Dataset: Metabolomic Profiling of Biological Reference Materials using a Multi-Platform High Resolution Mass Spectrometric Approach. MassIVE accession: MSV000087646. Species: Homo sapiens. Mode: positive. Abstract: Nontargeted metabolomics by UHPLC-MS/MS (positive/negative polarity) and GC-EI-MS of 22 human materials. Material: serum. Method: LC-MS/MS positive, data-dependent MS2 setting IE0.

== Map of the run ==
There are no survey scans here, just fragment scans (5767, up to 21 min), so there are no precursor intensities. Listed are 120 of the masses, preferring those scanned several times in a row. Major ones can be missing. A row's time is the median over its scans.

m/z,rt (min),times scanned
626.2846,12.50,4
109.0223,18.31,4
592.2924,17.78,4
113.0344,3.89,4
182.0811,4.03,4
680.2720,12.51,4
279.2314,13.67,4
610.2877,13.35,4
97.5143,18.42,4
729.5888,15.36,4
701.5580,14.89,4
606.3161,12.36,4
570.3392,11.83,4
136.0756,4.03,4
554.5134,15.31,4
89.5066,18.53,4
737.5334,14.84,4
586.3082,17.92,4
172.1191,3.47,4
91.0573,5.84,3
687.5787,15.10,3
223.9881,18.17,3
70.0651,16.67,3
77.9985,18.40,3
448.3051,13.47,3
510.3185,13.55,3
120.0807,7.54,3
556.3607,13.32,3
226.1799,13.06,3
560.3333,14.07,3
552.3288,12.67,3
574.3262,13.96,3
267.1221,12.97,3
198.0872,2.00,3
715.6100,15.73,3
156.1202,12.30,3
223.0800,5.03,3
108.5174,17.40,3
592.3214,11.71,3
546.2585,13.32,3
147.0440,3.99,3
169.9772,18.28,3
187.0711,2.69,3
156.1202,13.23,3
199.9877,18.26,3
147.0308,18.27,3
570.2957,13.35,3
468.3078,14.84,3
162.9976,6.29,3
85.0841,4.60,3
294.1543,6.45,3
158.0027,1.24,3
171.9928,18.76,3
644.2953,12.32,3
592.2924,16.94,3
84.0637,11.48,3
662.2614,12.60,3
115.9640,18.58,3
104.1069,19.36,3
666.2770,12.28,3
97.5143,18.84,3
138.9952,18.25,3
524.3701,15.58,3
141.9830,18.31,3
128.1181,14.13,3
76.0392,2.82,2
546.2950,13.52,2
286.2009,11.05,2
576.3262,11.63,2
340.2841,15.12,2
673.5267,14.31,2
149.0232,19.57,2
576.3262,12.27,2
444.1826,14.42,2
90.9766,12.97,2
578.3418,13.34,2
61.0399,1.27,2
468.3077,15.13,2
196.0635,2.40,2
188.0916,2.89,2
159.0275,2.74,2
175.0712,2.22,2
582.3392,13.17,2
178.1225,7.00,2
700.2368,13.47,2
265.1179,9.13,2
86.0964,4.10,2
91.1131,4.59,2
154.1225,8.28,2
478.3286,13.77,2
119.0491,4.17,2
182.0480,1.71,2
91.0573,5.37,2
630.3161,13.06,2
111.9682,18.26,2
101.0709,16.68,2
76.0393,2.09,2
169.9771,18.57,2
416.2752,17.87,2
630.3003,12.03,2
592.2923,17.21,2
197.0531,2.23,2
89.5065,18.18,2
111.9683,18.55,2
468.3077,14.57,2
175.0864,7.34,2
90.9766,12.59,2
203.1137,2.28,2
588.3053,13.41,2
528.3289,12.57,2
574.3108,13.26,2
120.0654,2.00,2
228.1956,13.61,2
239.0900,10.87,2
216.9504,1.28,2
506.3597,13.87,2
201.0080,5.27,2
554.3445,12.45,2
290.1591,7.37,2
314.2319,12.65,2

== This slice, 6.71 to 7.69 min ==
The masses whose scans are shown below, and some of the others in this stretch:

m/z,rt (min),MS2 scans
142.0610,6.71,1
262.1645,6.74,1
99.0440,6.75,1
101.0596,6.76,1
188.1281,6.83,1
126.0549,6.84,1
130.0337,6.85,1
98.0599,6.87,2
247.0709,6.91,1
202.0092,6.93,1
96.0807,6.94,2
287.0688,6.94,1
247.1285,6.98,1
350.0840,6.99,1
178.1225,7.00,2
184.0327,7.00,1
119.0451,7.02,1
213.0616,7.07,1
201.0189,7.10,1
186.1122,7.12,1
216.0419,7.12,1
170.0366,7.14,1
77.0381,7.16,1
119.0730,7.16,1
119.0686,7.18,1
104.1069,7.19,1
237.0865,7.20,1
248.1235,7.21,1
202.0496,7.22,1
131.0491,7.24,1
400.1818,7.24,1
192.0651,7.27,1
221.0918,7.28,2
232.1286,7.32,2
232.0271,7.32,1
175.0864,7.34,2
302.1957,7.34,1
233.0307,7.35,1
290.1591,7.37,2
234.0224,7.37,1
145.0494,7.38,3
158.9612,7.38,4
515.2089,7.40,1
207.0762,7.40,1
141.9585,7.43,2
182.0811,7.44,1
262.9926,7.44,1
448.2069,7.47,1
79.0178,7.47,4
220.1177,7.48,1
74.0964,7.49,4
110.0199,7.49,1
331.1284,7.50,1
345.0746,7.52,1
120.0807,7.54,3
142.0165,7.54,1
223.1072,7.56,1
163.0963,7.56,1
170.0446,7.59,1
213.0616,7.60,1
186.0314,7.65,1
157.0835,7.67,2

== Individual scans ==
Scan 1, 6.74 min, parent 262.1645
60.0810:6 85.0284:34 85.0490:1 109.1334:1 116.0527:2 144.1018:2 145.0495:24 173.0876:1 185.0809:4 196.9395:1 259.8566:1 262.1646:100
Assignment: acylcarnitine; CAR 5:0;O; C12H23NO5; [M+H]+.
Peaks: 60.0810 = C3H10N+; 85.0284 = C4H5O2+ (loss of C8H19NO3); 144.1018 = C7H14NO2+ (loss of C5H10O3); 145.0495 = C6H9O4+ (loss of C6H15NO); 185.0809 = C9H13O4+; 262.1646 = C12H24NO5+ (precursor)

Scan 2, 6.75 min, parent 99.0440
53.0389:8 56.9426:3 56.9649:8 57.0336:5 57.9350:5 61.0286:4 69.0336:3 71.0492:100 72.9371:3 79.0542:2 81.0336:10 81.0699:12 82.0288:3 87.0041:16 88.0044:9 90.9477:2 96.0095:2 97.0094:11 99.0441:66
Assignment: The ion is C5H7O2+.
Peaks: 53.0389 = C4H5+ (loss of CH2O2); 57.0336 = C3H5O+ (loss of C2H2O); 61.0286 = C2H5O2+ (loss of C3H2); 71.0492 = C4H7O+ (loss of CO); 81.0336 = C5H5O+ (loss of H2O); 99.0441 = C5H7O2+ (precursor)

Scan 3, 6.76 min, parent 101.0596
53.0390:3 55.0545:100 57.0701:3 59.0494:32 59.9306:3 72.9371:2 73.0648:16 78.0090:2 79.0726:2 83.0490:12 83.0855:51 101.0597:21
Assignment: C5H9O2+; most likely C5H8O2 as [M+H]+. No structure assigned.
Possible structures for C5H8O2 [M+H]+ (probability): Methyl methacrylate, C=C(C)C(=O)OC, p=0.26; Tiglic acid, CC=C(C)C(=O)O, p=0.05; something else, p=0.69
Peaks: 55.0545 = C4H7+ (loss of CH2O2); 59.0494 = C3H7O+ (loss of C2H2O); 73.0648 = C4H9O+ (loss of CO); 83.0490 = C5H7O+ (loss of H2O); 101.0597 = C5H9O2+ (precursor)

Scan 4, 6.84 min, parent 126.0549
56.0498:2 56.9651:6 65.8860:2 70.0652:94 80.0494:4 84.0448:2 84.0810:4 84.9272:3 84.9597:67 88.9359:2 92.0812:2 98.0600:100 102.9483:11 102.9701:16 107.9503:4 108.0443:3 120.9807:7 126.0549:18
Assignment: The ion is C6H8NO2+.
Peaks: 70.0652 = C4H8N+ (loss of C2O2); 80.0494 = C5H6N+ (loss of CH2O2); 98.0600 = C5H8NO+ (loss of CO); 126.0549 = C6H8NO2+ (precursor)

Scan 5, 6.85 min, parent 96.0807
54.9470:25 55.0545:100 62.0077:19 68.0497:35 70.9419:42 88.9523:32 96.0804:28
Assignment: Ion formula probably C6H10N+.
Peaks: 55.0545 = C4H7+ (loss of C2H3N); 68.0497 = C4H6N+ (loss of C2H4); 96.0804 = C6H10N+ (precursor)

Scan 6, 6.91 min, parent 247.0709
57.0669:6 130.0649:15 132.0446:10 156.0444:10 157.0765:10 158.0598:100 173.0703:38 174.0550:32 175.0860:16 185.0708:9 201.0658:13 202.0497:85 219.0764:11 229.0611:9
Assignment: C12H11N2O4+; most likely C12H10N2O4 as [M+H]+. No structure assigned.
Possible structures for C12H10N2O4 [M+H]+ (probability): O=C1NC2(C(=O)O)CCC(=O)N2c2ccccc21, p=0.15; something else, p=0.85
Peaks: 130.0649 = C9H8N+ (loss of C3H3NO4); 132.0446 = C8H6NO+ (loss of C4H5NO3); 156.0444 = C10H6NO+ (loss of C2H5NO3); 157.0765 = C10H9N2+ (loss of C2H2O4); 158.0598 = C10H8NO+ (loss of C2H3NO3); 173.0703 = C10H9N2O+ (loss of C2H2O3); 174.0550 = C10H8NO2+ (loss of C2H3NO2); 175.0860 = C10H11N2O+ (loss of C2O3); 185.0708 = C11H9N2O+ (loss of CH2O3); 201.0658 = C11H9N2O2+ (loss of CH2O2); 202.0497 = C11H8NO3+ (loss of CH3NO); 219.0764 = C11H11N2O3+ (loss of CO); 229.0611 = C12H9N2O3+ (loss of H2O)

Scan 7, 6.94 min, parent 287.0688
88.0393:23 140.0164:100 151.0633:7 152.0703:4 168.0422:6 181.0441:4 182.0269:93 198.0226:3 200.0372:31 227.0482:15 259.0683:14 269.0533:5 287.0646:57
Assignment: Ranked ion formulas (unconfirmed): C11H15N2O5S+ 0.60. If right, neutral C11H14N2O5S, [M+H]+. If C11H15N2O5S+: fragment formulas: 227.0482 C9H11N2O3S+, 200.0372 C8H10NO3S+, 182.0269 C8H8NO2S+, 140.0164 C6H6NOS+, 88.0393 C3H6NO2+. Neutral losses: C2H4O2 to 227.0482.

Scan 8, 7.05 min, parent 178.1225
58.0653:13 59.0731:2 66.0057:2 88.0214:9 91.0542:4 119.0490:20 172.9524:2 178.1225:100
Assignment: The ion is C11H16NO+.
Possible structures for C11H16NO [M]+ (probability): (3-formylphenyl)methyl-trimethylazanium, C[N+](C)(C)Cc1cccc(C=O)c1, p=0.34; (2-formylphenyl)methyl-trimethylazanium, C[N+](C)(C)Cc1ccccc1C=O, p=0.27; trimethyl(phenacyl)azanium, C[N+](C)(C)CC(=O)c1ccccc1, p=0.16; (4-formylphenyl)methyl-trimethylazanium, C[N+](C)(C)Cc1ccc(C=O)cc1, p=0.04; something else, p=0.19
Peaks: 58.0653 = C3H8N+ (loss of C8H8O); 91.0542 = C7H7+ (loss of C4H9NO); 119.0490 = C8H7O+ (loss of C3H9N); 178.1225 = C11H16NO+ (precursor)

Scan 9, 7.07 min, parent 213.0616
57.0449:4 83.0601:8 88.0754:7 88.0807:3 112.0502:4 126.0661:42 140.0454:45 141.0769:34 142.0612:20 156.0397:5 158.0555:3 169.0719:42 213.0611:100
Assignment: C7H9N4O4+; most likely C7H8N4O4 as [M+H]+. No structure assigned.
Peaks: 57.0449 = C2H5N2+ (loss of C5H4N2O4); 83.0601 = C4H7N2+ (loss of C3H2N2O4); 112.0502 = C4H6N3O+ (loss of C3H3NO3); 126.0661 = C5H8N3O+ (loss of C2HNO3); 140.0454 = C5H6N3O2+ (loss of C2H3NO2); 141.0769 = C5H9N4O+ (loss of C2O3); 142.0612 = C5H8N3O2+ (loss of C2HNO2); 156.0397 = C5H6N3O3+ (loss of C2H3NO); 158.0555 = C5H8N3O3+ (loss of C2HNO); 169.0719 = C6H9N4O2+ (loss of CO2); 213.0611 = C7H9N4O4+ (precursor)

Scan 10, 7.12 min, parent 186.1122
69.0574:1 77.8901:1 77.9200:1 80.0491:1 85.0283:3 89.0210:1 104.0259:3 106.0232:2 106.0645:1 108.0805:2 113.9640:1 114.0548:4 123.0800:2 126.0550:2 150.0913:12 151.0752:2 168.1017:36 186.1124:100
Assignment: Likely Ecgonine, CN1C2CCC1C(C(=O)O)C(O)C2 or a close isomer (C9H15NO3, [M+H]+). Likely class: Tropane alkaloids.
Possible structures for C9H15NO3 [M+H]+ (probability): Ecgonine, CN1C2CCC1C(C(=O)O)C(O)C2, p=0.39; something else, p=0.61
Peaks: 85.0283 = C4H5O2+ (loss of C5H11NO); 108.0805 = C7H10N+ (loss of C2H6O3); 114.0548 = C5H8NO2+ (loss of C4H8O); 123.0800 = C8H11O+ (loss of CH5NO2); 126.0550 = C6H8NO2+ (loss of C3H8O); 150.0913 = C9H12NO+ (loss of 2 H2O); 151.0752 = C9H11O2+ (loss of H2O + NH3); 168.1017 = C9H14NO2+ (loss of H2O); 186.1124 = C9H16NO3+ (precursor)

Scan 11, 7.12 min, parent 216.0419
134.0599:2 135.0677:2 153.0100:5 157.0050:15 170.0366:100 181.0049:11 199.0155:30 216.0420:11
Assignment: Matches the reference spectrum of 3-Chlorotyrosine. Formula C9H10ClNO3, ion [M+H]+, structure O=C(O)C(N)Cc1ccc(O)c(Cl)c1. Regioisomers cannot be ruled out by MS2. (Organic acids and derivatives / Carboxylic acids and derivatives).
Peaks: 134.0599 = C8H8NO+ (loss of CH3ClO2); 153.0100 = C8H6ClO+ (loss of CH5NO2); 157.0050 = C7H6ClO2+ (loss of C2H5NO); 170.0366 = C8H9ClNO+ (loss of CH2O2); 181.0049 = C9H6ClO2+ (loss of H2O + NH3); 199.0155 = C9H8ClO3+ (loss of NH3); 216.0420 = C9H11ClNO3+ (precursor)

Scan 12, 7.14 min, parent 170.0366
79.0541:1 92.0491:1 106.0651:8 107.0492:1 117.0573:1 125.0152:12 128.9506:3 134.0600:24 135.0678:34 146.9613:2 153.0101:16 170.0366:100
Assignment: The ion is C8H9ClNO+. May be an in-source fragment.
Peaks: 106.0651 = C7H8N+ (loss of CHClO); 125.0152 = C7H6Cl+ (loss of CH3NO); 134.0600 = C8H8NO+ (loss of HCl); 135.0678 = C8H9NO+•; 153.0101 = C8H6ClO+ (loss of NH3); 170.0366 = C8H9ClNO+ (precursor)

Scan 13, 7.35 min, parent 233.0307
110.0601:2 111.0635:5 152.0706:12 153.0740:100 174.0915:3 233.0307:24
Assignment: The ion is C8H10NO5S+. What was isolated is the M+1 isotope of that ion.

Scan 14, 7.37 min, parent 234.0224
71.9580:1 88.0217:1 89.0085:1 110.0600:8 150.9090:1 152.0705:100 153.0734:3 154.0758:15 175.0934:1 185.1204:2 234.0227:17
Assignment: No annotation.

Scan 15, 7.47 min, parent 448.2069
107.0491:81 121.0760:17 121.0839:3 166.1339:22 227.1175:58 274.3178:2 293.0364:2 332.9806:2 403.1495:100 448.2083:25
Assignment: Likely CN(C)CCN(Cc1ccc(OC2OC(C(=O)O)C(O)C(O)C2O)cc1)c1ccccn1 or a close isomer (C22H29N3O7, [M+H]+). Likely class: Organooxygen compounds.
Peaks: 107.0491 = C7H7O+; 121.0760 = C7H9N2+; 166.1339 = C9H16N3+; 227.1175 = C14H15N2O+; 403.1495 = C20H23N2O7+ (loss of C2H7N); 448.2083 = C22H30N3O7+ (precursor)

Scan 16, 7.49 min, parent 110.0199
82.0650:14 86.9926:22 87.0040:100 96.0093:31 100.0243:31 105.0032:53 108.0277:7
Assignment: Reads as inorganic or metal-containing ion. This scan alone may not settle the call.

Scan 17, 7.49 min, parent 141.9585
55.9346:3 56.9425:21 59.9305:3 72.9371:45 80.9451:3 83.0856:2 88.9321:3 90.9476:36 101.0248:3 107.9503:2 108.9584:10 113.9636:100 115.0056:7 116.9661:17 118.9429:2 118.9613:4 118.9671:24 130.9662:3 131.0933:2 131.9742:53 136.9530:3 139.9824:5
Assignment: Reads as inorganic or metal-containing ion.

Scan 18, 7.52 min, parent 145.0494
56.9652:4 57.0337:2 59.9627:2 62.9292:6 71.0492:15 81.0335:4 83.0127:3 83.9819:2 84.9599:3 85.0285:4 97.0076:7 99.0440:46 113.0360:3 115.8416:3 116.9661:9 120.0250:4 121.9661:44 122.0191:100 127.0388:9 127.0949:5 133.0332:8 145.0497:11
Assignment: The ion is C6H9O4+. Some main peaks are unassigned, so the spectrum may be mixed.

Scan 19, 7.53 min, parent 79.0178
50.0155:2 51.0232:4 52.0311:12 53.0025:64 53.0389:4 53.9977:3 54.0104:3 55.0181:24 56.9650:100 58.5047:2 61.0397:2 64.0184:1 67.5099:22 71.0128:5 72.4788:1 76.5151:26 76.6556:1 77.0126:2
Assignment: The ion is C5H3O+. May be an in-source fragment.

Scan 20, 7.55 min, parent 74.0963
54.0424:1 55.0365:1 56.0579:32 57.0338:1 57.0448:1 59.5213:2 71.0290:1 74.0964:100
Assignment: The ion is C4H12N+.

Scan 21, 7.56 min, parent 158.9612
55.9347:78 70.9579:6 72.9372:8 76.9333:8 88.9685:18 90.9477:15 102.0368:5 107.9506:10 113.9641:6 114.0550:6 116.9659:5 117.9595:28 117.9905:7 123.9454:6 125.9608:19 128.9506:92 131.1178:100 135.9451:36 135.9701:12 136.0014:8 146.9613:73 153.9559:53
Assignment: Reads as inorganic or metal-containing ion.

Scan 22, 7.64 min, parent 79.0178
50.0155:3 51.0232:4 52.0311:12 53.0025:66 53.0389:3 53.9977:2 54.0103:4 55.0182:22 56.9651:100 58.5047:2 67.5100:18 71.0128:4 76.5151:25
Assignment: The ion is C5H3O+. May be an in-source fragment.

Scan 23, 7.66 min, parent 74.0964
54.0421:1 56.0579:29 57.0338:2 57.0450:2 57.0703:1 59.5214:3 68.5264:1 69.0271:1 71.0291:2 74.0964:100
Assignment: The ion is C4H12N+.

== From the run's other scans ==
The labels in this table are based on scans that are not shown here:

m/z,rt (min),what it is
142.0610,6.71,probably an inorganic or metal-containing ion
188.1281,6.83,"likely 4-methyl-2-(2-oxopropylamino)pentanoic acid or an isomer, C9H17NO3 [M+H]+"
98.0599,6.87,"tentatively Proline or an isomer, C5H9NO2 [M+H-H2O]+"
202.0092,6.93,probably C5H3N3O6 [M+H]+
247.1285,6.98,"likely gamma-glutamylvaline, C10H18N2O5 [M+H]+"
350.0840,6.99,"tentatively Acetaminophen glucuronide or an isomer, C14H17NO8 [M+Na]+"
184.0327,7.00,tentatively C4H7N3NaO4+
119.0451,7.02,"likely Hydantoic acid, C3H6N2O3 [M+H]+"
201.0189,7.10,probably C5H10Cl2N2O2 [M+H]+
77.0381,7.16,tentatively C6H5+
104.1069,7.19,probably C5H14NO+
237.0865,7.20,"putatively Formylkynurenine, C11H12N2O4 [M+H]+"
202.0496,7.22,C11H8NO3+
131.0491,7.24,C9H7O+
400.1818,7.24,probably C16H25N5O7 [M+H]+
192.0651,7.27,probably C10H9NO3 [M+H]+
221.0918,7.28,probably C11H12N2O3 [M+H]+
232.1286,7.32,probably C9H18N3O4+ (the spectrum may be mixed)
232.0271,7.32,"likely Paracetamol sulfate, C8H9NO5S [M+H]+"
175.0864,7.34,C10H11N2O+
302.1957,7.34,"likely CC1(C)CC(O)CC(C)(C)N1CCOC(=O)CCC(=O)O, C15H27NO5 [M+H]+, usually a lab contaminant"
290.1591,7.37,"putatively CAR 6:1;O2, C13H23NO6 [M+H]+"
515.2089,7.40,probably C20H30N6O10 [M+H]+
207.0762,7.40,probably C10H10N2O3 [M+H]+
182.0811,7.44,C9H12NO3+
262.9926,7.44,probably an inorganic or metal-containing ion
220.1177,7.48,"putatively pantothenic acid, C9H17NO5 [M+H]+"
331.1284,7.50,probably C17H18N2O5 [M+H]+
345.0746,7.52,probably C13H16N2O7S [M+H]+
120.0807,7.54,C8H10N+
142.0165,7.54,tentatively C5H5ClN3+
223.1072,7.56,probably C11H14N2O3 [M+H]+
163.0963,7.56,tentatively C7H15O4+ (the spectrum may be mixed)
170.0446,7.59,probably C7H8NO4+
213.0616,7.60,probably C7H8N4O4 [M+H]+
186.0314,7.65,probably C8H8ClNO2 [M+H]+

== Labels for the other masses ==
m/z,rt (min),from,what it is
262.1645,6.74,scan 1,"CAR 5:0;O, C12H23NO5 [M+H]+"
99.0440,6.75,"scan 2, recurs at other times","C5H7O2+ (perhaps background, or a peak's tail)"
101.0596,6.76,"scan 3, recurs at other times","probably C5H8O2 [M+H]+ (perhaps background, or a peak's tail)"
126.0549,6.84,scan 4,C6H8NO2+
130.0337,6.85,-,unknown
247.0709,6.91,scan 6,probably C12H10N2O4 [M+H]+
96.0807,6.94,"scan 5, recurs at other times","tentatively C6H10N+ (perhaps background, or a peak's tail)"
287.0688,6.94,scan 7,unknown
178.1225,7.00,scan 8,C11H16NO+
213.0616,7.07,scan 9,probably C7H8N4O4 [M+H]+
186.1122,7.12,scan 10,"likely Ecgonine or an isomer, C9H15NO3 [M+H]+"
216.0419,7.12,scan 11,"putatively 3-Chlorotyrosine, C9H10ClNO3 [M+H]+"
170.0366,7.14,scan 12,C8H9ClNO+
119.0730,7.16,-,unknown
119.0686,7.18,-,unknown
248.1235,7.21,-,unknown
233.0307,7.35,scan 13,perhaps an isotope peak of C8H10NO5S+
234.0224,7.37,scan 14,unknown
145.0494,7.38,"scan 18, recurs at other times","probably C6H9O4+ (the spectrum may be mixed) (perhaps background, or a peak's tail)"
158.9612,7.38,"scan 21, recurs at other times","probably an inorganic or metal-containing ion (perhaps background, or a peak's tail)"
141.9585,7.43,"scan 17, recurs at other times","probably an inorganic or metal-containing ion (perhaps background, or a peak's tail)"
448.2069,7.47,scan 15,"likely CN(C)CCN(Cc1ccc(OC2OC(C(=O)O)C(O)C(O)C2O)cc1)c1ccccn1 or an isomer, C22H29N3O7 [M+H]+"
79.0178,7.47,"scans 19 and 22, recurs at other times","probably C5H3O+ (perhaps background, or a peak's tail)"
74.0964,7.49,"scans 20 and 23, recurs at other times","probably C4H12N+ (perhaps background, or a peak's tail)"
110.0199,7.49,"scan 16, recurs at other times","probably an inorganic or metal-containing ion (perhaps background, or a peak's tail)"
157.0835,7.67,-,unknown